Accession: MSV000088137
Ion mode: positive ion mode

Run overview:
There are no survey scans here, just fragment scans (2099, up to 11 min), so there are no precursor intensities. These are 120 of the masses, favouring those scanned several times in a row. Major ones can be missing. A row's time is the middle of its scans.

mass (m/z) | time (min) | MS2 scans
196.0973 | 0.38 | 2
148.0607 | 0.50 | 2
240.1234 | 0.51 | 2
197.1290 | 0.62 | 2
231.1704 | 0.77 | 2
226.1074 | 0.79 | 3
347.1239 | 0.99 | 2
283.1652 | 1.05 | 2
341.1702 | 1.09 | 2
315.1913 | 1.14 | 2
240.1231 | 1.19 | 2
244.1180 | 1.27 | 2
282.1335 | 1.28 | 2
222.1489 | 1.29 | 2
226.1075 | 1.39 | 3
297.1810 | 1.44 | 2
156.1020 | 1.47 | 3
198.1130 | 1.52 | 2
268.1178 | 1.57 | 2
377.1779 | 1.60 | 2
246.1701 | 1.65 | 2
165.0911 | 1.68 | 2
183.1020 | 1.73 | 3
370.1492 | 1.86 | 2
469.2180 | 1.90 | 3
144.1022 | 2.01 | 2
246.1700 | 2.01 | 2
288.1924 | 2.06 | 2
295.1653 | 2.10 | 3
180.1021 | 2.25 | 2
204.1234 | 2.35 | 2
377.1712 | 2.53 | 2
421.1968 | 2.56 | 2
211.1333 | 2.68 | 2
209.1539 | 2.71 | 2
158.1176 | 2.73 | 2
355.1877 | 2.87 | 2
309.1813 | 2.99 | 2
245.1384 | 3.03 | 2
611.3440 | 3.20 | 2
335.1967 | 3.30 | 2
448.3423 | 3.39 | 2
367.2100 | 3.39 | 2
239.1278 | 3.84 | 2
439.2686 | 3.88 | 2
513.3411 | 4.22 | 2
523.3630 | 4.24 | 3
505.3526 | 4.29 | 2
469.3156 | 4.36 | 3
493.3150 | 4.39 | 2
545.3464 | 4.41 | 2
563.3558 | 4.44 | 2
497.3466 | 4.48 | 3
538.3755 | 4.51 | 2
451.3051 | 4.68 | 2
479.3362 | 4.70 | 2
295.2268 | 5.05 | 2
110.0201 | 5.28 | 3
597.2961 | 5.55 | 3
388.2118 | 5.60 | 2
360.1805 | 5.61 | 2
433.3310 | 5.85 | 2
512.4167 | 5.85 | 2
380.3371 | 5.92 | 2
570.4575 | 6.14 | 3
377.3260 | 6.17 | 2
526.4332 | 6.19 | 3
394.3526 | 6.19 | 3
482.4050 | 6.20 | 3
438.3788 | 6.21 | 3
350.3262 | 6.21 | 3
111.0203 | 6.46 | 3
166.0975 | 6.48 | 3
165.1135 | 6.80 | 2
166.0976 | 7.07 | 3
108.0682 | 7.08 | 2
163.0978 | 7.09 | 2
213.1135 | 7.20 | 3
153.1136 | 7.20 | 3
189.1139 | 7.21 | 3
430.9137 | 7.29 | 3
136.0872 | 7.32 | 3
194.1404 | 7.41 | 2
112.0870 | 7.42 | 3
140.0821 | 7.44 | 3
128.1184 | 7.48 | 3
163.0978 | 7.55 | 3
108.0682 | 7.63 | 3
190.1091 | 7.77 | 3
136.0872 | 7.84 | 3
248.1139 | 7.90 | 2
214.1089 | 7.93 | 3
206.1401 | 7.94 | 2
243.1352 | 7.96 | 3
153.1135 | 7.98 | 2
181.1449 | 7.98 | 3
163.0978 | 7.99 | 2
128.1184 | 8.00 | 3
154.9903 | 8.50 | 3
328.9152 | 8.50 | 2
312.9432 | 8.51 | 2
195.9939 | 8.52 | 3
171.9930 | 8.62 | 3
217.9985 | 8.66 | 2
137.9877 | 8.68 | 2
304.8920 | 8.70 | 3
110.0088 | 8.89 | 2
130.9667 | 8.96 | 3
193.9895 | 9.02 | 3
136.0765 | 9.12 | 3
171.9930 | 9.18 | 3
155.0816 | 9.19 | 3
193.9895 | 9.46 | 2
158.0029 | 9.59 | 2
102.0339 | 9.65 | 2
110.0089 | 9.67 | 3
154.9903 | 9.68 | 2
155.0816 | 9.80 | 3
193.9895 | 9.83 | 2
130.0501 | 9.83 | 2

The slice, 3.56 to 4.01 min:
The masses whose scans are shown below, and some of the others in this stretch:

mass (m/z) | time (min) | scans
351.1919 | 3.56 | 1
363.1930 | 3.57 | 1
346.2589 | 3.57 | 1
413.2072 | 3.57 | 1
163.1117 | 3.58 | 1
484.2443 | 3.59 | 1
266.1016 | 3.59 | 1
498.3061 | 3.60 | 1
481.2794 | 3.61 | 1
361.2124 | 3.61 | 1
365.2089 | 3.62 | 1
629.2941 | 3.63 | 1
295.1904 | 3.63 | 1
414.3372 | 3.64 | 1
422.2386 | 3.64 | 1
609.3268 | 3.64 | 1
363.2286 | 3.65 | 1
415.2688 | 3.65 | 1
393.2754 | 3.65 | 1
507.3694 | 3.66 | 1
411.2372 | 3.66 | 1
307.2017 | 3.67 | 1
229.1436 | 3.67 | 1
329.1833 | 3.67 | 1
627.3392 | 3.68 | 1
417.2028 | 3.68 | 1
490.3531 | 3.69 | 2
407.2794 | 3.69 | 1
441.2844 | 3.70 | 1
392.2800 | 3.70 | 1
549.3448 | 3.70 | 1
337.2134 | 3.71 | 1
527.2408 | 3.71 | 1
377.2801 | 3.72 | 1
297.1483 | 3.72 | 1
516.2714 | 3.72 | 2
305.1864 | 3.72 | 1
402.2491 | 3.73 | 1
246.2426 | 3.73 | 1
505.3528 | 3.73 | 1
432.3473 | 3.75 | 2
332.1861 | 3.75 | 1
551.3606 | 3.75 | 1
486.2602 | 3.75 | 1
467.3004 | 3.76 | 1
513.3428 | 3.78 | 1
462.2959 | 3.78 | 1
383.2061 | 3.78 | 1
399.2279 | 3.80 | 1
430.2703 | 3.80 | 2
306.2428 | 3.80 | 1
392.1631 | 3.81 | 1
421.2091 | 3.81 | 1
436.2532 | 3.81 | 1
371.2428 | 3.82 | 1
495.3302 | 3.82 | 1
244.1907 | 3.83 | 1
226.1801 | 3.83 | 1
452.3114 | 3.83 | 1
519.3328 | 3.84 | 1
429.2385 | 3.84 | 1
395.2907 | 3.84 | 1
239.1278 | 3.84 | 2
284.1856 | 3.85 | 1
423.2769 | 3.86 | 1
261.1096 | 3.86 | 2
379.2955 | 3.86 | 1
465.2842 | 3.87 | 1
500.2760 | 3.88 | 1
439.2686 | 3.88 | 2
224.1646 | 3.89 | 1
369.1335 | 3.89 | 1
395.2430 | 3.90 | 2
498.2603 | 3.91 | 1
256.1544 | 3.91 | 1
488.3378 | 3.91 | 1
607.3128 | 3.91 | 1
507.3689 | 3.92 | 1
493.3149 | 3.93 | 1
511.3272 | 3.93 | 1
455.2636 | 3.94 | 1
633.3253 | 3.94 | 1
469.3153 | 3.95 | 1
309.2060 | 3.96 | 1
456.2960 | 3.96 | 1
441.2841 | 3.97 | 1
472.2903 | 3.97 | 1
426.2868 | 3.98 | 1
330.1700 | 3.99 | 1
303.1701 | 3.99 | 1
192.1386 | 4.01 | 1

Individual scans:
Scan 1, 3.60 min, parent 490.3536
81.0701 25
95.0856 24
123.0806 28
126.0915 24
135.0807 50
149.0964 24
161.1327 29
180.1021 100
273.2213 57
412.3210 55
Best ion formula, uncertain: C29H48NO5+. This scan alone may not settle the call.
Peak formulas, by exact mass:
412.3210: C27H42NO2+ (C2H6O3 lost)
273.2213: C19H29O+
180.1021: C10H14NO2+
161.1327: C12H17+
149.0964: C10H13O+
135.0807: C9H11O+
126.0915: C7H12NO+
123.0806: C8H11O+
95.0856: C7H11+
81.0701: C6H9+

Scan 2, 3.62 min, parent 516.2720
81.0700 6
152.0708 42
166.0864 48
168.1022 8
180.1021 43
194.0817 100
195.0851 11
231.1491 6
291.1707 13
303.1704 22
By mass alone: 152.0708 C8H10NO2+, 81.0700 C6H9+.

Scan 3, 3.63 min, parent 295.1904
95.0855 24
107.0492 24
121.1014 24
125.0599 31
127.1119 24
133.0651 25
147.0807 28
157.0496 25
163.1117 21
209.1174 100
Ion formula C17H27O4+; adduct and structure open.
Peak formulas, by exact mass:
209.1174: C12H17O3+ (C5H10O lost)
163.1117: C11H15O+
157.0496: C7H9O4+
147.0807: C10H11O+
133.0651: C9H9O+
127.1119: C8H15O+
125.0599: C7H9O2+
121.1014: C9H13+
107.0492: C7H7O+
95.0855: C7H11+

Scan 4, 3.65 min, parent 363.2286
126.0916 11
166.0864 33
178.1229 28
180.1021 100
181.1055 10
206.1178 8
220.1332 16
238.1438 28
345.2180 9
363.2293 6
Likely formula C20H30N2O4 ([M+H]+, ion C20H31N2O4+).
Peak formulas, by exact mass:
363.2293: precursor
345.2180: C20H29N2O3+ (H2O lost)
238.1438: C13H20NO3+
220.1332: C13H18NO2+
206.1178: C12H16NO2+
180.1021: C10H14NO2+
178.1229: C11H16NO+
166.0864: C9H12NO2+
126.0916: C7H12NO+
Candidates for C20H30N2O4 [M+H]+, with the chance of each:
1,3-dicyclohexyl-5-(3-oxobutyl)-1,3-diazinane-2,4,6-trione, CC(=O)CCC1C(=O)N(C2CCCCC2)C(=O)N(C2CCCCC2)C1=O 10%
other 90%

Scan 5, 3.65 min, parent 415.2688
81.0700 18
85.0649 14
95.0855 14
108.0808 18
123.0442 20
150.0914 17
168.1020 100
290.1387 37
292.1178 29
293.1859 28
By mass alone: 150.0914 C9H12NO+, 123.0442 C7H7O2+, 108.0808 C7H10N+, 95.0855 C7H11+, 85.0649 C5H9O+, 81.0700 C6H9+.

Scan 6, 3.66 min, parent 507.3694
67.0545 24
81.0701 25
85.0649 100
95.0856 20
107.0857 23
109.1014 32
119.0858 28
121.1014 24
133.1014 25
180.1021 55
Likely formula C30H50O6 ([M+H]+, ion C30H51O6+).
Peak formulas, by exact mass:
133.1014: C10H13+
121.1014: C9H13+
119.0858: C9H11+
109.1014: C8H13+
107.0857: C8H11+
95.0856: C7H11+
85.0649: C5H9O+
81.0701: C6H9+
67.0545: C5H7+

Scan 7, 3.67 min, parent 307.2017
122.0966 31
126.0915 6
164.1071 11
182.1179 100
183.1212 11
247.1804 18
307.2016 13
Best ion formula, uncertain: C17H27N2O3+.
Peak formulas, by exact mass:
307.2016: precursor
247.1804: C15H23N2O+ (C2H4O2 lost)
182.1179: C10H16NO2+
164.1071: C10H14NO+
126.0915: C7H12NO+
122.0966: C8H12N+

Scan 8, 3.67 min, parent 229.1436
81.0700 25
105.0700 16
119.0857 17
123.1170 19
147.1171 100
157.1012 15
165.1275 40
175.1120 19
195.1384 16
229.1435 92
Tentative: FA 12:2;O2 (C12H20O4, [M+H]+). Belongs to fatty acid.
Peak formulas, by exact mass:
229.1435: precursor
175.1120: C12H15O+ (3 H2O lost)
165.1275: C11H17O+ (CH2O2 + H2O lost)
157.1012: C12H13+
147.1171: C11H15+
123.1170: C9H15+
119.0857: C9H11+
105.0700: C8H9+
81.0700: C6H9+

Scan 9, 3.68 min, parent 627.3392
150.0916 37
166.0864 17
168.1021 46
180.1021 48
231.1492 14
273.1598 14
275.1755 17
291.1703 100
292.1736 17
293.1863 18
Ion formula C33H47N4O8+; adduct and structure open.
Peak formulas, by exact mass:
293.1863: C16H25N2O3+
291.1703: C16H23N2O3+
275.1755: C16H23N2O2+
273.1598: C16H21N2O2+
231.1492: C14H19N2O+
180.1021: C10H14NO2+
168.1021: C9H14NO2+
166.0864: C9H12NO2+
150.0916: C9H12NO+

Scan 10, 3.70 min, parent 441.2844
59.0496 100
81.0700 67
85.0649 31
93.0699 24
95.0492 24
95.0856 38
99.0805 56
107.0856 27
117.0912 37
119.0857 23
By mass alone: 119.0857 C9H11+, 117.0912 C6H13O2+, 107.0856 C8H11+, 99.0805 C6H11O+, 95.0856 C7H11+, 95.0492 C6H7O+, 93.0699 C7H9+, 85.0649 C5H9O+, 81.0700 C6H9+, 59.0496 C3H7O+.

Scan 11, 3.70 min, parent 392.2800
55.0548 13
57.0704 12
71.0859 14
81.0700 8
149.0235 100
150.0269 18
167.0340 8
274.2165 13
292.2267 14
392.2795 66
Best ion formula, uncertain: C23H38NO4+.
Peak formulas, by exact mass:
392.2795: precursor
292.2267: C18H30NO2+
274.2165: C18H28NO+
167.0340: C8H7O4+
149.0235: C8H5O3+
81.0700: C6H9+
71.0859: C5H11+
57.0704: C4H9+
55.0548: C4H7+

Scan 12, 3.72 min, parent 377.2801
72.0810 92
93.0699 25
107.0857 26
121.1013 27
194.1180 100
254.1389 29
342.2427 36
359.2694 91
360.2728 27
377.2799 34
Likely formula C22H36N2O3 ([M+H]+, ion C22H37N2O3+).
Peak formulas, by exact mass:
377.2799: precursor
359.2694: C22H35N2O2+ (H2O lost)
342.2427: C22H32NO2+ (H2O + NH3 lost)
194.1180: C11H16NO2+
121.1013: C9H13+
107.0857: C8H11+
93.0699: C7H9+
72.0810: C4H10N+

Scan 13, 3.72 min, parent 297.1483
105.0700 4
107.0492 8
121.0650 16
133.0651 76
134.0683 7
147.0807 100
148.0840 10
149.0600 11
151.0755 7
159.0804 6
Ion formula C19H21O3+; adduct and structure open.
Peak formulas, by exact mass:
159.0804: C11H11O+
151.0755: C9H11O2+
149.0600: C9H9O2+
147.0807: C10H11O+
133.0651: C9H9O+
121.0650: C8H9O+
107.0492: C7H7O+
105.0700: C8H9+

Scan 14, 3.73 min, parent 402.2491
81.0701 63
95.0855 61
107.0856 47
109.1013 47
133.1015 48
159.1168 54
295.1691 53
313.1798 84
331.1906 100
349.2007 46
Ion formula C20H36NO7+; adduct and structure open.
Peak formulas, by exact mass:
349.2007: C20H29O5+ (2 H2O + NH3 lost)
331.1906: C20H27O4+
313.1798: C20H25O3+
159.1168: C12H15+
133.1015: C10H13+
109.1013: C8H13+
107.0856: C8H11+
95.0855: C7H11+
81.0701: C6H9+

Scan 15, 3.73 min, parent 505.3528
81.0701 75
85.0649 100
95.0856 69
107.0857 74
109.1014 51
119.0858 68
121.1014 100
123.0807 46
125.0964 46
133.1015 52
Ion formula C30H49O6+; adduct and structure open.
Peak formulas, by exact mass:
133.1015: C10H13+
125.0964: C8H13O+
123.0807: C8H11O+
121.1014: C9H13+
119.0858: C9H11+
109.1014: C8H13+
107.0857: C8H11+
95.0856: C7H11+
85.0649: C5H9O+
81.0701: C6H9+

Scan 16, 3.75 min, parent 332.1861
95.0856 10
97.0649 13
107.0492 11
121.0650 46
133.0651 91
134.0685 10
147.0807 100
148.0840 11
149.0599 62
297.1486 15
Likely formula C19H22O4 ([M+NH4]+, ion C19H26NO4+). Class: Diarylheptanoids.
Peak formulas, by exact mass:
297.1486: C19H21O3+ (H2O + NH3 lost)
149.0599: C9H9O2+
147.0807: C10H11O+
133.0651: C9H9O+
121.0650: C8H9O+
107.0492: C7H7O+
97.0649: C6H9O+
95.0856: C7H11+

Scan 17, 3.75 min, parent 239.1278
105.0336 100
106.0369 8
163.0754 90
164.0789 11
Likely formula C13H18O4 ([M+H]+, ion C13H19O4+). Class: Benzene and substituted derivatives.
Peak formulas, by exact mass:
163.0754: C10H11O2+ (C3H8O2 lost)
105.0336: C7H5O+

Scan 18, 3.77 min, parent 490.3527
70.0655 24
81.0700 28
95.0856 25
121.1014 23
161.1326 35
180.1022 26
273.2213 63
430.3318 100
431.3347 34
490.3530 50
Ion formula C29H48NO5+; adduct and structure open. Class: Steroids and steroid derivatives.
Peak formulas, by exact mass:
490.3530: precursor
430.3318: C27H44NO3+ (C2H4O2 lost)
273.2213: C19H29O+
180.1022: C10H14NO2+
161.1326: C12H17+
121.1014: C9H13+
95.0856: C7H11+
81.0700: C6H9+
70.0655: C4H8N+

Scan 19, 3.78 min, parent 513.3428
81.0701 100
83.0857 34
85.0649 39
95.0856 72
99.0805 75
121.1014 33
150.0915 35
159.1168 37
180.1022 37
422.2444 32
Likely formula C28H48O8 ([M+H]+, ion C28H49O8+).
Peak formulas, by exact mass:
159.1168: C12H15+
121.1014: C9H13+
99.0805: C6H11O+
95.0856: C7H11+
85.0649: C5H9O+
83.0857: C6H11+
81.0701: C6H9+

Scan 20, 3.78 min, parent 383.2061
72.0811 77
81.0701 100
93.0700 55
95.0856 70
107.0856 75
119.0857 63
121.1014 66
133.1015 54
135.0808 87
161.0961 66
By mass alone: 135.0808 C9H11O+, 133.1015 C10H13+, 121.1014 C9H13+, 119.0857 C9H11+, 107.0856 C8H11+, 95.0856 C7H11+, 93.0700 C7H9+, 81.0701 C6H9+, 72.0811 C4H10N+.

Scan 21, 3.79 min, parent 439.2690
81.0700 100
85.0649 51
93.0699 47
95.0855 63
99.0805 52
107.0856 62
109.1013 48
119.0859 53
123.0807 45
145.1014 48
Best ion formula, uncertain: C24H39O7+. This ion alone may not settle the call.
Peak formulas, by exact mass:
145.1014: C11H13+
123.0807: C8H11O+
119.0859: C9H11+
109.1013: C8H13+
107.0856: C8H11+
99.0805: C6H11O+
95.0855: C7H11+
93.0699: C7H9+
85.0649: C5H9O+
81.0700: C6H9+

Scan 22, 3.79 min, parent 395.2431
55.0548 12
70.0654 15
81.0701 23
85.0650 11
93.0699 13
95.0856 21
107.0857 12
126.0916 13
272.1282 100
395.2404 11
By mass alone: 126.0916 C7H12NO+, 107.0857 C8H11+, 95.0856 C7H11+, 93.0699 C7H9+, 85.0650 C5H9O+, 81.0701 C6H9+, 70.0654 C4H8N+, 55.0548 C4H7+. Tentative formulas, best first: C23H31N4O2+ 0.30.

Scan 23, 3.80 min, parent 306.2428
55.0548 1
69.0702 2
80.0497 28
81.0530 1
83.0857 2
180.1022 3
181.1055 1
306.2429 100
Ion formula C19H32NO2+; adduct and structure open.
Peak formulas, by exact mass:
306.2429: precursor
180.1022: C10H14NO2+
83.0857: C6H11+
80.0497: C5H6N+
69.0702: C5H9+
55.0548: C4H7+

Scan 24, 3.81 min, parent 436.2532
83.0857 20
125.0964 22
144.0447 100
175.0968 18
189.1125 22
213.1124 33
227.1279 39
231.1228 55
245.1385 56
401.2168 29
Ion formula C20H38NO9+; adduct and structure open. Class: Glycerolipids.
Peak formulas, by exact mass:
401.2168: C20H33O8+ (H2O + NH3 lost)
245.1385: C12H21O5+
231.1228: C11H19O5+
227.1279: C12H19O4+
213.1124: C11H17O4+
189.1125: C9H17O4+
175.0968: C8H15O4+
125.0964: C8H13O+
83.0857: C6H11+

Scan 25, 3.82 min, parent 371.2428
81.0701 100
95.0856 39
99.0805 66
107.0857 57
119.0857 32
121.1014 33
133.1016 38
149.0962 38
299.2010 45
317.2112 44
Likely formula C20H34O6 ([M+H]+, ion C20H35O6+).
Peak formulas, by exact mass:
317.2112: C20H29O3+ (3 H2O lost)
299.2010: C20H27O2+
149.0962: C10H13O+
133.1016: C10H13+
121.1014: C9H13+
119.0857: C9H11+
107.0857: C8H11+
99.0805: C6H11O+
95.0856: C7H11+
81.0701: C6H9+

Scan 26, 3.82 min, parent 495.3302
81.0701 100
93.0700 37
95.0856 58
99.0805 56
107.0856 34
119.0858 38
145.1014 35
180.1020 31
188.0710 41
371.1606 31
Ion formula C28H47O7+; adduct and structure open.
Peak formulas, by exact mass:
145.1014: C11H13+
119.0858: C9H11+
107.0856: C8H11+
99.0805: C6H11O+
95.0856: C7H11+
93.0700: C7H9+
81.0701: C6H9+
Candidates for C28H46O7 [M+H]+, with the chance of each:
Pladienolide A, CCC(O)C(C)C1OC1CC(C)C=CC=C(C)C1OC(=O)CC(O)CCC(C)(O)C(O)C=CC1C 10%
CCC(O)C(C)C1OC1CC(C)C=CC=CC1OC(=O)C(C)C(O)CCC(C)(O)C(O)C=CC1C 7%
CCC(O)C(C)C1OC1CC(C)(O)C=CC=C(C)C1OC(=O)CC(O)CCC(C)(O)CC=CC1C 4%
CCC(O)C(C)C1OC1CC(C)C=CC=C(C)C1OC(=O)CC(O)CCC(C)(O)CCC(=O)C1C 3%
other 76%

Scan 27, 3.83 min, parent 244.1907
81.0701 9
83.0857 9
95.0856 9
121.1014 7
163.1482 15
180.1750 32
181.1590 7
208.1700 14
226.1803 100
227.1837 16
Likely formula C13H25NO3 ([M+H]+, ion C13H26NO3+).
Peak formulas, by exact mass:
226.1803: C13H24NO2+ (H2O lost)
208.1700: C13H22NO+ (2 H2O lost)
181.1590: C12H21O+ (CH5NO2 lost)
180.1750: C12H22N+ (CH2O2 + H2O lost)
163.1482: C12H19+
121.1014: C9H13+
95.0856: C7H11+
83.0857: C6H11+
81.0701: C6H9+
Candidates for C13H25NO3 [M+H]+, with the chance of each:
13-amino-13-oxotridecanoic acid, NC(=O)CCCCCCCCCCCC(=O)O (in silico) 21%
other 79%

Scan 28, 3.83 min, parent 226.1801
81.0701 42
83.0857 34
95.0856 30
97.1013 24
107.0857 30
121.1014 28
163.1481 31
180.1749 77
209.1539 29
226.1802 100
Elutes with scan 27, and together they fit one molecule, C13H25NO3, as [M+H]+ there and [M+H-H2O]+ here. So this ion is probably C13H24NO2+.
Peak formulas, by exact mass:
226.1802: precursor
180.1749: C12H22N+ (CH2O2 lost)
163.1481: C12H19+ (CH5NO2 lost)
121.1014: C9H13+
107.0857: C8H11+
97.1013: C7H13+
95.0856: C7H11+
83.0857: C6H11+
81.0701: C6H9+

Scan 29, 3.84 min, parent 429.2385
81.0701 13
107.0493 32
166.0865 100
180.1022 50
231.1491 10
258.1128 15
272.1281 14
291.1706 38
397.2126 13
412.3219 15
Likely formula C24H32N2O5 ([M+H]+, ion C24H33N2O5+).
Peak formulas, by exact mass:
397.2126: C23H29N2O4+ (CH4O lost)
291.1706: C16H23N2O3+
272.1281: C16H18NO3+
258.1128: C15H16NO3+
231.1491: C14H19N2O+
180.1022: C10H14NO2+
166.0865: C9H12NO2+
107.0493: C7H7O+
81.0701: C6H9+

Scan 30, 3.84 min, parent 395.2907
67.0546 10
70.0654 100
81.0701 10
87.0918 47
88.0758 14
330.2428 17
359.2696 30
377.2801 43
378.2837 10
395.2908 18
Likely formula C22H38N2O4 ([M+H]+, ion C22H39N2O4+).
Peak formulas, by exact mass:
395.2908: precursor
377.2801: C22H37N2O3+ (H2O lost)
359.2696: C22H35N2O2+ (2 H2O lost)
330.2428: C21H32NO2+
88.0758: C4H10NO+
87.0918: C4H11N2+
81.0701: C6H9+
70.0654: C4H8N+
67.0546: C5H7+

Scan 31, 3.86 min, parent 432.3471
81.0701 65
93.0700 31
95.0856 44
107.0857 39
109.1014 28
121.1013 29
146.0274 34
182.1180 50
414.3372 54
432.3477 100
Ion formula C27H46NO3+; adduct and structure open.
Peak formulas, by exact mass:
432.3477: precursor
414.3372: C27H44NO2+ (H2O lost)
182.1180: C10H16NO2+
121.1013: C9H13+
109.1014: C8H13+
107.0857: C8H11+
95.0856: C7H11+
93.0700: C7H9+
81.0701: C6H9+

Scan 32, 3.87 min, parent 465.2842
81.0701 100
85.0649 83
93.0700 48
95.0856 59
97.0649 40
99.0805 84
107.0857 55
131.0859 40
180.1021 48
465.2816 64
By mass alone: 131.0859 C10H11+, 107.0857 C8H11+, 99.0805 C6H11O+, 97.0649 C6H9O+, 95.0856 C7H11+, 93.0700 C7H9+, 85.0649 C5H9O+, 81.0701 C6H9+.

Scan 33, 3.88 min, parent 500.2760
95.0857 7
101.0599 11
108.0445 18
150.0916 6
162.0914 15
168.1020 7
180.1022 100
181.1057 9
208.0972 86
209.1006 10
By mass alone: 150.0916 C9H12NO+, 108.0445 C6H6NO+, 101.0599 C5H9O2+, 95.0857 C7H11+. Tentative formulas, best first: C27H38N3O6+ 0.36.

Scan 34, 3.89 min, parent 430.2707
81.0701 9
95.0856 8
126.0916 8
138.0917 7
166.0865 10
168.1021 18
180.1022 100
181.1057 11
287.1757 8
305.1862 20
By mass alone: 138.0917 C8H12NO+, 126.0916 C7H12NO+, 95.0856 C7H11+, 81.0701 C6H9+. Tentative formulas, best first: C24H36N3O4+ 0.34.

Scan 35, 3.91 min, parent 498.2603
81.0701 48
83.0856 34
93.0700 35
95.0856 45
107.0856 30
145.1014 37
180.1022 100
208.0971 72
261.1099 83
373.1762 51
By mass alone: 145.1014 C11H13+, 107.0856 C8H11+, 95.0856 C7H11+, 93.0700 C7H9+, 83.0856 C6H11+, 81.0701 C6H9+. Tentative formulas, best first: C23H42NNaO7P+ 0.31; C25H41NO7P+ 0.16.

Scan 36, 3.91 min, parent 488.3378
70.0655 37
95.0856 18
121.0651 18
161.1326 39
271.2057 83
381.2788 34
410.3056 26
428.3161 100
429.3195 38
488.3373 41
Ion formula C29H46NO5+; adduct and structure open.
Peak formulas, by exact mass:
488.3373: precursor
428.3161: C27H42NO3+ (C2H4O2 lost)
410.3056: C27H40NO2+ (C2H6O3 lost)
381.2788: C26H37O2+
271.2057: C19H27O+
161.1326: C12H17+
121.0651: C8H9O+
95.0856: C7H11+
70.0655: C4H8N+

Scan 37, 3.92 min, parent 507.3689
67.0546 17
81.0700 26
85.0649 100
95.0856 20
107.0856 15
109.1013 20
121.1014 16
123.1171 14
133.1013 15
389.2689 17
Likely formula C30H50O6 ([M+H]+, ion C30H51O6+).
Peak formulas, by exact mass:
389.2689: C24H37O4+
133.1013: C10H13+
123.1171: C9H15+
121.1014: C9H13+
109.1013: C8H13+
107.0856: C8H11+
95.0856: C7H11+
85.0649: C5H9O+
81.0700: C6H9+
67.0546: C5H7+

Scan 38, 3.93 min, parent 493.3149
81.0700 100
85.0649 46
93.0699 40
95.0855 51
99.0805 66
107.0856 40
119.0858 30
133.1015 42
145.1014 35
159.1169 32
C28H45O7+ fits the precursor's mass; [M+H]+ of C28H44O7. Structure not assigned.
Peak formulas, by exact mass:
159.1169: C12H15+
145.1014: C11H13+
133.1015: C10H13+
119.0858: C9H11+
107.0856: C8H11+
99.0805: C6H11O+
95.0855: C7H11+
93.0699: C7H9+
85.0649: C5H9O+
81.0700: C6H9+

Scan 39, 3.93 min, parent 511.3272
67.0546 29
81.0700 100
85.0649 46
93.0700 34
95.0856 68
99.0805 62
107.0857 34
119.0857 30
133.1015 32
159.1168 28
C28H47O8+ fits the precursor's mass; [M+H]+ of C28H46O8. Structure not assigned.
Peak formulas, by exact mass:
159.1168: C12H15+
133.1015: C10H13+
119.0857: C9H11+
107.0857: C8H11+
99.0805: C6H11O+
95.0856: C7H11+
93.0700: C7H9+
85.0649: C5H9O+
81.0700: C6H9+
67.0546: C5H7+

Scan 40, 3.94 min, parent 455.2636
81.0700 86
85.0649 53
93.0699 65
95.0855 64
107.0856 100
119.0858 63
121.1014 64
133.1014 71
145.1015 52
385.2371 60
Ion formula C24H39O8+; adduct and structure open.
Peak formulas, by exact mass:
145.1015: C11H13+
133.1014: C10H13+
121.1014: C9H13+
119.0858: C9H11+
107.0856: C8H11+
95.0855: C7H11+
93.0699: C7H9+
85.0649: C5H9O+
81.0700: C6H9+

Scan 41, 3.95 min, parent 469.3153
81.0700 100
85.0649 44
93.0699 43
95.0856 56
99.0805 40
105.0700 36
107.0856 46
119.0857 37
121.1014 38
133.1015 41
Formula C26H44O7 ([M+H]+), rings plus double bonds: 5. No structure assigned.
Peak formulas, by exact mass:
133.1015: C10H13+
121.1014: C9H13+
119.0857: C9H11+
107.0856: C8H11+
105.0700: C8H9+
99.0805: C6H11O+
95.0856: C7H11+
93.0699: C7H9+
85.0649: C5H9O+
81.0700: C6H9+

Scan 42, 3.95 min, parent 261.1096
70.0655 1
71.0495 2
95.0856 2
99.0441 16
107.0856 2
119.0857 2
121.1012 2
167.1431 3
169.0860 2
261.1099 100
This mass peaks at the same time as that of scan 17, and the two masses fit one molecule, C13H18O4, as [M+H]+ there and [M+Na]+ here. So this ion is probably C13H18NaO4+.
Peak formulas, by exact mass:
261.1099: precursor
169.0860: C9H13O3+ (C4H5NaO lost)
121.1012: C9H13+
119.0857: C9H11+
107.0856: C8H11+
99.0441: C5H7O2+
95.0856: C7H11+
71.0495: C4H7O+

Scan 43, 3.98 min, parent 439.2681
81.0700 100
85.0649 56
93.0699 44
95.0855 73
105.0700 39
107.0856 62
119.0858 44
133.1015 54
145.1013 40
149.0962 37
Best ion formula, uncertain: C24H39O7+. This ion alone may not settle the call.
Peak formulas, by exact mass:
149.0962: C10H13O+
145.1013: C11H13+
133.1015: C10H13+
119.0858: C9H11+
107.0856: C8H11+
105.0700: C8H9+
95.0855: C7H11+
93.0699: C7H9+
85.0649: C5H9O+
81.0700: C6H9+

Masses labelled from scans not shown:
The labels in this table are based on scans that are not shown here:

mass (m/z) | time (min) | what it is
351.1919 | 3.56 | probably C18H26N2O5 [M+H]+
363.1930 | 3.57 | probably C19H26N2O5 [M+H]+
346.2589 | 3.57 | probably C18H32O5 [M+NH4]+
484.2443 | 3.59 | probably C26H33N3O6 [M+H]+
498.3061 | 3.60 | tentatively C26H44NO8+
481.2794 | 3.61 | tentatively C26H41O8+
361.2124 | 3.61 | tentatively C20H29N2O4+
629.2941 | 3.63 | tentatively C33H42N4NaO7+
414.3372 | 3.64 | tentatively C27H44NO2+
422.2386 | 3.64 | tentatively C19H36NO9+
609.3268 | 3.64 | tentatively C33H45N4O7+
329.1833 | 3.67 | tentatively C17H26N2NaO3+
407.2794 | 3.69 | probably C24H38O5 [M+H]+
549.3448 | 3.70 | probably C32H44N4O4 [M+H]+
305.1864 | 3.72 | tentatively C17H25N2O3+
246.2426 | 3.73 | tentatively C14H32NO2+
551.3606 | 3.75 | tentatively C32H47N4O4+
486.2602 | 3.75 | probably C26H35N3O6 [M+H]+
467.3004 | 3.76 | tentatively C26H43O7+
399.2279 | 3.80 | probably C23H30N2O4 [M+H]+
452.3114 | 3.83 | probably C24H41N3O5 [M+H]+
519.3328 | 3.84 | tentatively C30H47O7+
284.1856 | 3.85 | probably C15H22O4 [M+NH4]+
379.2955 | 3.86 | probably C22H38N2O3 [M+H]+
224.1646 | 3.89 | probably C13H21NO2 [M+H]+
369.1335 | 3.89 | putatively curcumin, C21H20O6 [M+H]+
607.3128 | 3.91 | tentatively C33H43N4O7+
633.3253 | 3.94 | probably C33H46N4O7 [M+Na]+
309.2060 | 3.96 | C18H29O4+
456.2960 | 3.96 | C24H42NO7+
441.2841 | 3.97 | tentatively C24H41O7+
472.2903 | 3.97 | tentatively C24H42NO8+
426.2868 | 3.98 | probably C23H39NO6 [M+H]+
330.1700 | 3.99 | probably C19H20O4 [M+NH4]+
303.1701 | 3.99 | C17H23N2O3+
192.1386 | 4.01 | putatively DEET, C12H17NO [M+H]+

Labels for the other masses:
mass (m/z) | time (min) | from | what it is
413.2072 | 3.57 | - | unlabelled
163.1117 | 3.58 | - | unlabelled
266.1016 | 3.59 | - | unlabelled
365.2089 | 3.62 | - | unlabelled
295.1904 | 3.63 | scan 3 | C17H27O4+
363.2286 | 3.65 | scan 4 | probably C20H30N2O4 [M+H]+
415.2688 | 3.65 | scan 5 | unlabelled
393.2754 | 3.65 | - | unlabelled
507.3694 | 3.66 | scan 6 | probably C30H50O6 [M+H]+
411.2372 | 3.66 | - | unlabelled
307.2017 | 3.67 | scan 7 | tentatively C17H27N2O3+
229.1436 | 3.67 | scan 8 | tentatively FA 12:2;O2 or an isomer, C12H20O4 [M+H]+
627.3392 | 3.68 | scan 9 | C33H47N4O8+
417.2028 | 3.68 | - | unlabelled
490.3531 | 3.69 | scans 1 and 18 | tentatively C29H48NO5+
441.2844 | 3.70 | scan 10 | unlabelled
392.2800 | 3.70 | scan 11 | tentatively C23H38NO4+
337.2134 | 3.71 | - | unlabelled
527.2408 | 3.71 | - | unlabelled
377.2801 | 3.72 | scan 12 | probably C22H36N2O3 [M+H]+
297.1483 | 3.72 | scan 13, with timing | probably [M+H-H2O]+ of the molecule that gives 332.1861 (C19H22O4)
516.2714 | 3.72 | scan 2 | unlabelled
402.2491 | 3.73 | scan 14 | C20H36NO7+
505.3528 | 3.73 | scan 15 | C30H49O6+
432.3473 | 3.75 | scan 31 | C27H46NO3+
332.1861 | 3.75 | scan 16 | probably C19H22O4 [M+NH4]+
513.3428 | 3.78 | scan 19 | probably C28H48O8 [M+H]+
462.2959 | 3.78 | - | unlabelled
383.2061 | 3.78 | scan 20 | unlabelled
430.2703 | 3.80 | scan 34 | unlabelled
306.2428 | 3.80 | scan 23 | C19H32NO2+
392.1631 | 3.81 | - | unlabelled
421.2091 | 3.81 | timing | probably [M+Na]+ of the molecule that gives 399.2279 (C23H30N2O4)
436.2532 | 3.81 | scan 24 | C20H38NO9+
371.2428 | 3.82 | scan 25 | probably C20H34O6 [M+H]+
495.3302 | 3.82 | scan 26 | C28H47O7+
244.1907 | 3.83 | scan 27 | probably C13H25NO3 [M+H]+
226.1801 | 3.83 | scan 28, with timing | probably [M+H-H2O]+ of the molecule that gives 244.1907 (C13H25NO3)
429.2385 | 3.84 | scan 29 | probably C24H32N2O5 [M+H]+
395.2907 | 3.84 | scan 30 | probably C22H38N2O4 [M+H]+
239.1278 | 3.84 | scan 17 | probably C13H18O4 [M+H]+
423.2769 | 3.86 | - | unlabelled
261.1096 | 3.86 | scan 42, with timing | probably [M+Na]+ of the molecule that gives 239.1278 (C13H18O4)
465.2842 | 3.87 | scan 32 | unlabelled
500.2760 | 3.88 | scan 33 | unlabelled
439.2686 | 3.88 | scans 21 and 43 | tentatively C24H39O7+
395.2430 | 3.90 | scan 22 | unlabelled
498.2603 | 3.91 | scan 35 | unlabelled
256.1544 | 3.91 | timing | probably [M+NH4]+ of the molecule that gives 239.1278 (C13H18O4)
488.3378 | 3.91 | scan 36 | C29H46NO5+
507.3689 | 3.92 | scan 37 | probably C30H50O6 [M+H]+
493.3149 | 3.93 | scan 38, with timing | probably [M+H-H2O]+ of the molecule that gives 511.3272 (C28H46O8)
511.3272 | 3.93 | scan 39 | probably C28H46O8 [M+H]+
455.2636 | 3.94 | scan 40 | C24H39O8+
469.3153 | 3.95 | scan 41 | probably C26H44O7 [M+H]+

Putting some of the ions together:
- At 3.75 min, 2 masses probably come from one molecule, C19H22O4: 332.1861 [M+NH4]+ and 297.1483 [M+H-H2O]+.
- At 3.80 min, 2 masses probably come from one molecule, C23H30N2O4: 399.2279 [M+H]+ and 421.2091 [M+Na]+.
- At 3.83 min, 2 masses probably come from one molecule, C13H25NO3: 244.1907 [M+H]+ and 226.1801 [M+H-H2O]+.
- At 3.84 min, 3 masses probably come from one molecule, C13H18O4: 239.1278 [M+H]+, 261.1096 [M+Na]+ and 256.1544 [M+NH4]+.
- At 3.93 min, 2 masses probably come from one molecule, C28H46O8: 511.3272 [M+H]+ and 493.3149 [M+H-H2O]+.